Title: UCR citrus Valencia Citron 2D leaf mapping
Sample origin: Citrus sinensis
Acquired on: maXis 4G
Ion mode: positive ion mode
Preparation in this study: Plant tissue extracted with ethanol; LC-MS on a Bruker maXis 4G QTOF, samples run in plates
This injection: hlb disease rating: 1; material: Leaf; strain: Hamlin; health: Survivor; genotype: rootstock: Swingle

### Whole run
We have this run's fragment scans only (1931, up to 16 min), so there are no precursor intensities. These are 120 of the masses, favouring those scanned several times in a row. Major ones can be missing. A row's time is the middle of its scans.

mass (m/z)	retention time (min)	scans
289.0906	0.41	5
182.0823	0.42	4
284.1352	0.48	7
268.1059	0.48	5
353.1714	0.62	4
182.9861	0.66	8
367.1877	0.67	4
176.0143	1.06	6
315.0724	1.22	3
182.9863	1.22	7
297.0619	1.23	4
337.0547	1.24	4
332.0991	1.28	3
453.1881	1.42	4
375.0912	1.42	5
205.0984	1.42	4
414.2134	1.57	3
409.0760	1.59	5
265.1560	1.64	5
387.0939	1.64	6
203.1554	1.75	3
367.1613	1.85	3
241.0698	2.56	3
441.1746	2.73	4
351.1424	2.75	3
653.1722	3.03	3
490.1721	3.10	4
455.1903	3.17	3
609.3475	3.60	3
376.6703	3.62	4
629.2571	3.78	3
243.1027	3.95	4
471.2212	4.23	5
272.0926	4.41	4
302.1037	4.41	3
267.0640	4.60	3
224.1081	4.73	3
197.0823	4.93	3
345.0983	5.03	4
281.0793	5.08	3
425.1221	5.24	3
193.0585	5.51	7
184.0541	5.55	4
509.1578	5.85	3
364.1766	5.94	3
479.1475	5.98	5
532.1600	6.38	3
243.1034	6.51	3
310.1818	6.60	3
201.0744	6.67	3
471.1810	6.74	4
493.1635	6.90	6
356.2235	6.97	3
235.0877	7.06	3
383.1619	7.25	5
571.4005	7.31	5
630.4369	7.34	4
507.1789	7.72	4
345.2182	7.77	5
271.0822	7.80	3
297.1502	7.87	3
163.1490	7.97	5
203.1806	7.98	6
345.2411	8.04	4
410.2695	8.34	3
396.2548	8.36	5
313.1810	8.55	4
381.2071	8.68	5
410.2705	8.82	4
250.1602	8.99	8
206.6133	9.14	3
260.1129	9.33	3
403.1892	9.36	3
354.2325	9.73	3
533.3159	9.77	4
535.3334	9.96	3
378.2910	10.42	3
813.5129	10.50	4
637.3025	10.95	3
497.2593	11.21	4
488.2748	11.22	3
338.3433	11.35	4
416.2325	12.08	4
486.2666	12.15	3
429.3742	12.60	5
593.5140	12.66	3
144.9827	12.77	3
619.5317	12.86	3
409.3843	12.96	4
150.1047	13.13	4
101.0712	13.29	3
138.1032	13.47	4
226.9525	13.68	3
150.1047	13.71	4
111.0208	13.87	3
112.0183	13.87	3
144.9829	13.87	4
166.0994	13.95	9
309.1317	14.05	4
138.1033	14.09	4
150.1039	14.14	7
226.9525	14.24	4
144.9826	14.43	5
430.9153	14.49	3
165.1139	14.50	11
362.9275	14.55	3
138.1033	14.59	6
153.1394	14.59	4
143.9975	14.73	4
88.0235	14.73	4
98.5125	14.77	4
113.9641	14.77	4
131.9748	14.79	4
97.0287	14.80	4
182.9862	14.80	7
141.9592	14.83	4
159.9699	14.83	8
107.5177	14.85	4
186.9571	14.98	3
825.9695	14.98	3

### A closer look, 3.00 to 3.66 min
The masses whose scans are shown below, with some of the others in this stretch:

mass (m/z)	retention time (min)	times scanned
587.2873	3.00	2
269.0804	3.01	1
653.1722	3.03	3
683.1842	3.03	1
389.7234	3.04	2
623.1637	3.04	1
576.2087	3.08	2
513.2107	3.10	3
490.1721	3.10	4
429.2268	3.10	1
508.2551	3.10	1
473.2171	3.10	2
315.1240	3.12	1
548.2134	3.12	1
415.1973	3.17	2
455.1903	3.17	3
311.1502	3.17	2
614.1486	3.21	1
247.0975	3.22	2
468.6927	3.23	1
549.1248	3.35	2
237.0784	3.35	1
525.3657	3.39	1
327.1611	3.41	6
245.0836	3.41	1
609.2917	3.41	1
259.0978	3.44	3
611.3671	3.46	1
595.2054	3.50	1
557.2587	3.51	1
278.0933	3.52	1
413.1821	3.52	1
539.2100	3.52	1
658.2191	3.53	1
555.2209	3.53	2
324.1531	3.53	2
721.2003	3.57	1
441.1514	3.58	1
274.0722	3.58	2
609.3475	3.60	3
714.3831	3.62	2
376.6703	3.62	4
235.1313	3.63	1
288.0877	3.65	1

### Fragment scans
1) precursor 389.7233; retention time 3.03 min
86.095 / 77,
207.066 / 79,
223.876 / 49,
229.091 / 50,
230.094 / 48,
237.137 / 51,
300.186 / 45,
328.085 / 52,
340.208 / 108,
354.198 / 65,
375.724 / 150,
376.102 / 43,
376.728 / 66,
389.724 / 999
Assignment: No confident formula. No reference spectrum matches.

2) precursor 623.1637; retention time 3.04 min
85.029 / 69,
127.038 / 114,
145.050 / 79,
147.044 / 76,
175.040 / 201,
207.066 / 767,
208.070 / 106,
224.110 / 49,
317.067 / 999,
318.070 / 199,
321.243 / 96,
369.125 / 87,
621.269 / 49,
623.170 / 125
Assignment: Tentatively COc1cc(-c2oc3cc(O)cc(O)c3c(=O)c2OC2OC(COC(=O)CC(C)(O)CC(=O)O)C(O)C(O)C2O)ccc1O or a related isomer (C28H30O16, [M+H]+).
Fragment ions: 85.029: C4H5O2+; 127.038: C6H7O3+; 145.050: C6H9O4+; 147.044: C9H7O2+; 175.040: C10H7O3+; 207.066: C11H11O4+; 317.067: C16H13O7+; 623.170: precursor
Possible structures for C28H30O16 [M+H]+ (probability): 23% COc1cc(-c2oc3cc(O)cc(O)c3c(=O)c2OC2OC(COC(=O)CC(C)(O)CC(=O)O)C(O)C(O)C2O)ccc1O; 77% none of these

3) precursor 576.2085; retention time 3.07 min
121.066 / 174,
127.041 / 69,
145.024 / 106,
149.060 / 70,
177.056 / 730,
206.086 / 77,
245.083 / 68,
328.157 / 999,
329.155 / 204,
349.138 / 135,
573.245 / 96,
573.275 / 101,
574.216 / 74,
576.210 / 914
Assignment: Ion C28H34NO12+, likely [M+H]+ of C28H33NO12; structure open. This scan alone may not settle the call.
Fragment ions: 121.066: C8H9O+; 149.060: C9H9O2+; 177.056: C10H9O3+; 245.083: C14H13O4+; 328.157: C19H22NO4+; 329.155: C23H21O2+; 349.138: C11H25O12+; 576.210: precursor

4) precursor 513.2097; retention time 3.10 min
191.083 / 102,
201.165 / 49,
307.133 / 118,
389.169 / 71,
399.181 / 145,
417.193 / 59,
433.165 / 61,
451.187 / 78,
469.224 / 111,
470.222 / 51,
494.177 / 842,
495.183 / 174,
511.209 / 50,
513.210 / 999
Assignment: The ion is C26H34NaO9+. This scan alone may not settle the call.

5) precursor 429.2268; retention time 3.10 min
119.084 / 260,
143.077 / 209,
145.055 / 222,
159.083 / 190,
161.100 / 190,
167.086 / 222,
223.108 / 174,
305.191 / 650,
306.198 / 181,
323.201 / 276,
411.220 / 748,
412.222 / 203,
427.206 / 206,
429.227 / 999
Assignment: Ion formula probably C25H33O6+. This scan alone may not settle the call.

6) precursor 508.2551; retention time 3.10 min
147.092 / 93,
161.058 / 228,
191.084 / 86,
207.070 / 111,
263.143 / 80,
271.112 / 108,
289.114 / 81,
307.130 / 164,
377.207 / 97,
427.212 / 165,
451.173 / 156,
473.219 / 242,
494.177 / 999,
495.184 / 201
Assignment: Ion formula probably C26H38NO9+. This scan alone may not settle the call. Some main peaks are unassigned, so the spectrum may be mixed.

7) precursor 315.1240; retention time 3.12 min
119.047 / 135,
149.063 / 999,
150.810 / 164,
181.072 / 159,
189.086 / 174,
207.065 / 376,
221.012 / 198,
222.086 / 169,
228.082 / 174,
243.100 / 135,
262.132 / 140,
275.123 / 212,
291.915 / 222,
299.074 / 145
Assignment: Ion formula probably C18H19O5+. This scan alone may not settle the call. Some main peaks are unassigned, so the spectrum may be mixed.

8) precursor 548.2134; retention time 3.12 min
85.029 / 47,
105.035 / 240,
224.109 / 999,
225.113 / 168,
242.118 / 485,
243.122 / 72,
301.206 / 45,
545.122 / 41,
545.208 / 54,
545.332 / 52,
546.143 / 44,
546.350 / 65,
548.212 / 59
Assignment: Ion formula probably C27H34NO11+. This scan alone may not settle the call.
Fragment ions: 85.029: C4H5O2+; 105.035: C7H5O+; 224.109: C15H14NO+; 242.118: C15H16NO2+; 548.212: precursor

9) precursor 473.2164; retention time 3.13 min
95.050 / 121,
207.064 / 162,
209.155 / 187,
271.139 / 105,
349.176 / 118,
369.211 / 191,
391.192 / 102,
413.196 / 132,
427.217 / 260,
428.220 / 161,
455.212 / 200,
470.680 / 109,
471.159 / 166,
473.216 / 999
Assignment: Ion formula probably C26H33O8+.
Fragment ions: 95.050: C6H7O+; 207.064: C11H11O4+; 209.155: C13H21O2+; 271.139: C10H23O8+; 369.211: C23H29O4+; 391.192: C25H27O4+; 413.196: C24H29O6+ loss of C2H4O2; 427.217: C25H31O6+ loss of CH2O2; 455.212: C26H31O7+ loss of H2O; 473.216: precursor
Possible structures for C26H32O8 [M+H]+ (probability): 14% berkeleyacetal A, COC(=O)C12C(=O)C(C)OC3OC(=O)C(C)(CC4C(C)=C5CC(=O)OC(C)(C)C5=CCC41C)C32; 7% Chrysogenolide H, COC(=O)C1(C)OC2OC(=O)C3C2C(C)(CC2C(C)=C4CC(=O)OC(C)(C)C4=CCC23C)C1=O; 7% CC1(C)OC2CC(=O)OCC23C1CC(O)C1(C)C3CCC2(C)C(c3ccoc3)OC(=O)C3OC321; 72% none of these

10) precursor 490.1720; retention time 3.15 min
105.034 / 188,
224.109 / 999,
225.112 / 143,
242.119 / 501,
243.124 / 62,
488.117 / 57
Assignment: Ion C24H28NO10+, likely [M+H]+ of C24H27NO10; structure open.
Fragment ions: 105.034: C7H5O+; 224.109: C15H14NO+; 242.119: C15H16NO2+
Possible structures for C24H27NO10 [M+H]+ (probability): 19% O=C(O)CC(=O)OCC1OC(OC(CNC(=O)c2ccccc2)c2ccccc2)C(O)C(O)C1O (in silico); 81% none of these

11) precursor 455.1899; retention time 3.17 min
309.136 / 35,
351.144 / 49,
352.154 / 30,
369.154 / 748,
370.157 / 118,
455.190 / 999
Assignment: Ion formula probably C20H32NaO10+.
Fragment ions: 309.136: C16H21O6+; 455.190: precursor

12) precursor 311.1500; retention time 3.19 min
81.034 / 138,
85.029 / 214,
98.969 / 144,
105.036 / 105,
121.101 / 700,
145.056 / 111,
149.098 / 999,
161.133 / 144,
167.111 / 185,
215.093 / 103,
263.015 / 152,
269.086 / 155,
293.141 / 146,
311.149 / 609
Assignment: Ion formula probably C16H23O6+.
Fragment ions: 81.034: C5H5O+; 85.029: C4H5O2+; 121.101: C9H13+; 149.098: C10H13O+; 161.133: C12H17+; 215.093: C10H15O5+ loss of C6H8O; 293.141: C16H21O5+ loss of H2O

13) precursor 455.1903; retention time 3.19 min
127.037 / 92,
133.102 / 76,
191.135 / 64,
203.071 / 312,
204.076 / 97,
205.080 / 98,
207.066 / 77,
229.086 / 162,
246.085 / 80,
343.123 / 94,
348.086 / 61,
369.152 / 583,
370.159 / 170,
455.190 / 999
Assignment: Ion C20H32NaO10+, likely [M+Na]+ of C20H32O10; structure open. This scan alone may not settle the call.
Fragment ions: 127.037: C4H8NaO3+; 133.102: C10H13+; 207.066: C11H11O4+; 369.152: C16H26NaO8+ loss of C4H6O2; 455.190: precursor

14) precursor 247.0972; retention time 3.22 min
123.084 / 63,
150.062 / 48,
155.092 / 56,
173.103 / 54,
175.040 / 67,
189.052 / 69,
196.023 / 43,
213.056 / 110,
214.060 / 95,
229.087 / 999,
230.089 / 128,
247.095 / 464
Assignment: Ion C14H15O4+, likely [M+H]+ of C14H14O4; structure open. This scan alone may not settle the call.
Fragment ions: 175.040: C10H7O3+ loss of C4H8O; 213.056: C13H9O3+; 229.087: C14H13O3+ loss of H2O; 247.095: precursor
Possible structures (probability): 8% Marmesin, CC(C)(O)C1Cc2cc3ccc(=O)oc3cc2O1 as [M+H]+; 7% Aegelinol, CC1(C)Oc2cc3oc(=O)ccc3cc2CC1O as [M+H]+; 4% Peusedanol, CC(C)(O)C(O)Cc1cc2ccc(=O)oc2cc1O as [M+H-H2O]+; 81% none of these

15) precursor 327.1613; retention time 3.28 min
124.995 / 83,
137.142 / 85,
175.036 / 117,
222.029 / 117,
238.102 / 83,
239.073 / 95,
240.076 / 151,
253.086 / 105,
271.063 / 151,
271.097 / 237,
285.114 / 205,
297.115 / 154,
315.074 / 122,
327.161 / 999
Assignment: The ion is C20H23O4+. This scan alone may not settle the call.

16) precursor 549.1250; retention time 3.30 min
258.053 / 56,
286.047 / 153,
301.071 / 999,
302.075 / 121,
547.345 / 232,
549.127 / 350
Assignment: Tentatively Luteolin 4'-methyl ether 7-(6''-malonylglucoside), COc1ccc(-c2cc(=O)c3c(O)cc(OC4OC(COC(=O)CC(=O)O)C(O)C(O)C4O)cc3o2)cc1O or a related isomer (C25H24O14, [M+H]+).
Fragment ions: 301.071: C16H13O6+; 549.127: precursor
Possible structures (probability): 17% Luteolin 4'-methyl ether 7-(6''-malonylglucoside), COc1ccc(-c2cc(=O)c3c(O)cc(OC4OC(COC(=O)CC(=O)O)C(O)C(O)C4O)cc3o2)cc1O as [M+H]+; 6% Chrysoeriol 7-O-(6''-malonyl-glucoside), COc1cc(-c2cc(=O)c3c(O)cc(OC4OC(COC(=O)CC(=O)O)C(O)C(O)C4O)cc3o2)ccc1O as [M+H]+; 5% Peonidin 3-(6''-malonyl-glucoside), COc1cc(-c2[o+]c3cc(O)cc(O)c3cc2OC2OC(COC(=O)CC(=O)O)C(O)C(O)C2O)ccc1O as [M]+; 72% none of these

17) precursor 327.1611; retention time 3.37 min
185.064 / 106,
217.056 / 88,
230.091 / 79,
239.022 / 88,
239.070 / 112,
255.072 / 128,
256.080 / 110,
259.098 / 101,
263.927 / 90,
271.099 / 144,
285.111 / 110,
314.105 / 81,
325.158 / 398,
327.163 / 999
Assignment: The ion is C20H23O4+. This scan alone may not settle the call.

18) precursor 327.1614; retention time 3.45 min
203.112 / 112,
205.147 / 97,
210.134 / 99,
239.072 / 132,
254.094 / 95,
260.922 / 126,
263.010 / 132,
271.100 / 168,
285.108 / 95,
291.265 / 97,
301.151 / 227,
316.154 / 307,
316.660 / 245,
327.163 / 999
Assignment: The ion is C20H23O4+. This scan alone may not settle the call. Some main peaks are unassigned, so the spectrum may be mixed.

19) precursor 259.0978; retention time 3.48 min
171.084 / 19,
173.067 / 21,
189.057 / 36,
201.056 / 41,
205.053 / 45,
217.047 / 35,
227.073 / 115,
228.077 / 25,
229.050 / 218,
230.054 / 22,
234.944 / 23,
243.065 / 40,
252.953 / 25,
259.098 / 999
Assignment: Ion C15H15O4+, likely [M+H]+ of C15H14O4; structure open. This scan alone may not settle the call.
Fragment ions: 189.057: C11H9O3+ loss of C4H6O; 201.056: C12H9O3+ loss of C3H6O; 227.073: C14H11O3+ loss of CH4O; 229.050: C13H9O4+ loss of C2H6; 243.065: C14H11O4+ loss of CH4; 259.098: precursor
Possible structures for C15H14O4 [M+H]+ (probability): 9% Xanthoxyletin, COc1c2c(cc3oc(=O)ccc13)OC(C)(C)C=C2; 7% 5-Methoxyseselin, COc1cc2c(c3oc(=O)ccc13)C=CC(C)(C)O2; 4% Alloxanthoxyletin, COc1cc2oc(=O)ccc2c2c1C=CC(C)(C)O2; 4% Luvangetin, COc1c2c(cc3ccc(=O)oc13)C=CC(C)(C)O2; 76% none of these

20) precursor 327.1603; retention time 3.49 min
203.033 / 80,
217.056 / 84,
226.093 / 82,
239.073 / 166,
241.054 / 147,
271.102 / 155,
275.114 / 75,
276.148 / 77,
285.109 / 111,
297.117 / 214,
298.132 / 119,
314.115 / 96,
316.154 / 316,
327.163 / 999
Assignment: The ion is C20H23O4+. This scan alone may not settle the call.

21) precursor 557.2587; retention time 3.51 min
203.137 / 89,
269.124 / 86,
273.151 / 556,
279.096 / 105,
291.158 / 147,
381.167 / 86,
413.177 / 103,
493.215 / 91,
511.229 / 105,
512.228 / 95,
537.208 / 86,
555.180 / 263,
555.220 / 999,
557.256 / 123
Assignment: The ion is C27H41O12+. This scan alone may not settle the call.

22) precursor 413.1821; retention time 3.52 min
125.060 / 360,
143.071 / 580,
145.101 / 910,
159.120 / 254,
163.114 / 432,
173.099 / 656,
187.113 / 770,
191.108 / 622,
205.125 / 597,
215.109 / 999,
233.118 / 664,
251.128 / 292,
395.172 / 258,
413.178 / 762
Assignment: Ion formula probably C20H29O9+.
Fragment ions: 125.060: C7H9O2+; 143.071: C7H11O3+; 145.101: C11H13+; 163.114: C11H15O+; 187.113: C13H15O+; 191.108: C12H15O2+; 205.125: C13H17O2+; 215.109: C14H15O2+; 233.118: C14H17O3+; 251.128: C14H19O4+; 395.172: C20H27O8+ loss of H2O; 413.178: precursor

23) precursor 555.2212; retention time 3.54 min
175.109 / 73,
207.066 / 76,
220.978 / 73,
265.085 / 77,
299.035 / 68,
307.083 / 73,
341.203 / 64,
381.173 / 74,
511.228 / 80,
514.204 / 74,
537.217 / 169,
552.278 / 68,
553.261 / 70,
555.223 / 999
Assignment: Ion formula probably C28H36NaO10+. This scan alone may not settle the call.
Fragment ions: 175.109: C10H16NaO+; 207.066: C11H11O4+; 511.228: C27H36NaO8+ loss of CO2; 555.223: precursor

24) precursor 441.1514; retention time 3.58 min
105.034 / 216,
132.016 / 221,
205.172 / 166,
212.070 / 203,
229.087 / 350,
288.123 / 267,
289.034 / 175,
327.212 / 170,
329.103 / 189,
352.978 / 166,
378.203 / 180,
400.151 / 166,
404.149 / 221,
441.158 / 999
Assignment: Ion formula probably C22H26NaO8+. This ion alone may not settle the call.

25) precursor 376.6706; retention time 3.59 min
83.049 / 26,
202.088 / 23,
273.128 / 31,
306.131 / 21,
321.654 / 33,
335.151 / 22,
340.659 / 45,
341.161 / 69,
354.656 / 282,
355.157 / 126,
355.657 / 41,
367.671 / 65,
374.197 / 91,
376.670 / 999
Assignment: Reads as inorganic or metal-containing ion. This scan alone may not settle the call.

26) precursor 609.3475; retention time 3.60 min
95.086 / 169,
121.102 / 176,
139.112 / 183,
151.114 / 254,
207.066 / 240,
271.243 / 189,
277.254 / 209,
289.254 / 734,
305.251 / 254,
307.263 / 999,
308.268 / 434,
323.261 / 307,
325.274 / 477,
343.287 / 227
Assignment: Ion formula probably C29H53O13+. This ion alone may not settle the call.
Fragment ions: 95.086: C7H11+; 121.102: C9H13+; 139.112: C9H15O+; 151.114: C10H15O+; 207.066: C11H11O4+; 271.243: C20H31+; 277.254: C19H33O+; 289.254: C20H33O+; 305.251: C20H33O2+; 307.263: C20H35O2+; 323.261: C20H35O3+; 325.274: C20H37O3+; 343.287: C20H39O4+

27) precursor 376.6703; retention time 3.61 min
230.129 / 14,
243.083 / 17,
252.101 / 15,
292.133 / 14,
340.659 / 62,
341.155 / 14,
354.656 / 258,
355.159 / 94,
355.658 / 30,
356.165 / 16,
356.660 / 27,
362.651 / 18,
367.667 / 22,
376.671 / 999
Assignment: Reads as inorganic or metal-containing ion. This scan alone may not settle the call.

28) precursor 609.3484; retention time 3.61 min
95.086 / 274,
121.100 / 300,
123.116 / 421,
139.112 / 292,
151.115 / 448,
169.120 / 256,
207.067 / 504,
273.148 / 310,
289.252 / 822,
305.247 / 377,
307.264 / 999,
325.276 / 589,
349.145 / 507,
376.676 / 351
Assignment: Ion formula probably C29H53O13+. This ion alone may not settle the call.
Fragment ions: 95.086: C7H11+; 139.112: C9H15O+; 207.067: C11H11O4+; 273.148: C17H21O3+; 289.252: C20H33O+; 305.247: C20H33O2+; 307.264: C20H35O2+; 325.276: C20H37O3+

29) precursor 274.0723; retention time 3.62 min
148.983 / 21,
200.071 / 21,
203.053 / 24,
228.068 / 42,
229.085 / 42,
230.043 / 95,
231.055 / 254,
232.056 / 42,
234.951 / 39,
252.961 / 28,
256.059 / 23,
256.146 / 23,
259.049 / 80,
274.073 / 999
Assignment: Ion formula probably C14H12NO5+.
Fragment ions: 200.071: C12H10NO2+ loss of C2H2O3; 228.068: C13H10NO3+ loss of CH2O2; 274.073: precursor
Possible structures for C14H11NO5 [M+H]+ (probability): 6% COc1ccc2c3oc(=O)cc(O)c3c(=O)n(C)c2c1; 4% COc1cc(O)cc2[nH]c3ccc(O)c(O)c3c(=O)c12 (in silico); 90% none of these

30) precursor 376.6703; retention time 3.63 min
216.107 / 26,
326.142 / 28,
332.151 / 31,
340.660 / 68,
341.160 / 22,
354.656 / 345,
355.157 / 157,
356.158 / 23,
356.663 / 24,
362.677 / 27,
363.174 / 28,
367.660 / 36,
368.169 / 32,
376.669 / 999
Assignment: Reads as inorganic or metal-containing ion. This scan alone may not settle the call.

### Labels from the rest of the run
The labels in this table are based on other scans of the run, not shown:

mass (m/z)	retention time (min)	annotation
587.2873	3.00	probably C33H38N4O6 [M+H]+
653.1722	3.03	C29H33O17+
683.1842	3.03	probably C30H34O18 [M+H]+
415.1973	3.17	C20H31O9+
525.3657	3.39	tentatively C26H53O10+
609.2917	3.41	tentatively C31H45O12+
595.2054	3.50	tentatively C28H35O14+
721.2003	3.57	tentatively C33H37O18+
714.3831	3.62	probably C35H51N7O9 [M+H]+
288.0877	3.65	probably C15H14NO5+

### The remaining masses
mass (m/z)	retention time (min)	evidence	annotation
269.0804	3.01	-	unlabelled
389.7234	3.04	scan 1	unlabelled
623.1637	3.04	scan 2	tentatively COc1cc(-c2oc3cc(O)cc(O)c3c(=O)c2OC2OC(COC(=O)CC(C)(O)CC(=O)O)C(O)C(O)C2O)ccc1O or an isomer, C28H30O16 [M+H]+
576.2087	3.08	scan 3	probably C28H33NO12 [M+H]+
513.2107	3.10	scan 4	probably C26H34NaO9+
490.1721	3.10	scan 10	probably C24H27NO10 [M+H]+
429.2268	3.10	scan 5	tentatively C25H33O6+
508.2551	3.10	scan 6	tentatively C26H38NO9+ (the spectrum may be mixed)
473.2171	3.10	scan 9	tentatively C26H33O8+
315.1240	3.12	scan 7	tentatively C18H19O5+ (the spectrum may be mixed)
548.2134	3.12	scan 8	tentatively C27H34NO11+
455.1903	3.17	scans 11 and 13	probably C20H32O10 [M+Na]+
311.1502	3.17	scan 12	tentatively C16H23O6+
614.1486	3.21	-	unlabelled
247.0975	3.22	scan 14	probably C14H14O4 [M+H]+
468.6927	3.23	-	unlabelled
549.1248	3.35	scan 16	tentatively Luteolin 4'-methyl ether 7-(6''-malonylglucoside) or an isomer, C25H24O14 [M+H]+
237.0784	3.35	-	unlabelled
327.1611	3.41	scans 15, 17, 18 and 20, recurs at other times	probably C20H23O4+ (perhaps background, or a peak's tail)
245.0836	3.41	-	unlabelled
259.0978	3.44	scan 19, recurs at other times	probably C15H14O4 [M+H]+ (perhaps background, or a peak's tail)
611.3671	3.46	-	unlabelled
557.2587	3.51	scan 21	probably C27H41O12+
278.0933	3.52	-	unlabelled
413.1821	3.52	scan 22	tentatively C20H29O9+
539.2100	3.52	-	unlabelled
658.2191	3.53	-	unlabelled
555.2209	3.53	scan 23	tentatively C28H36NaO10+
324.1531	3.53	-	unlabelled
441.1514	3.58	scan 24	tentatively C22H26NaO8+
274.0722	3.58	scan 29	tentatively C14H12NO5+
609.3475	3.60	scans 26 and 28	tentatively C29H53O13+
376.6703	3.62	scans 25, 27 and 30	probably an inorganic or metal-containing ion
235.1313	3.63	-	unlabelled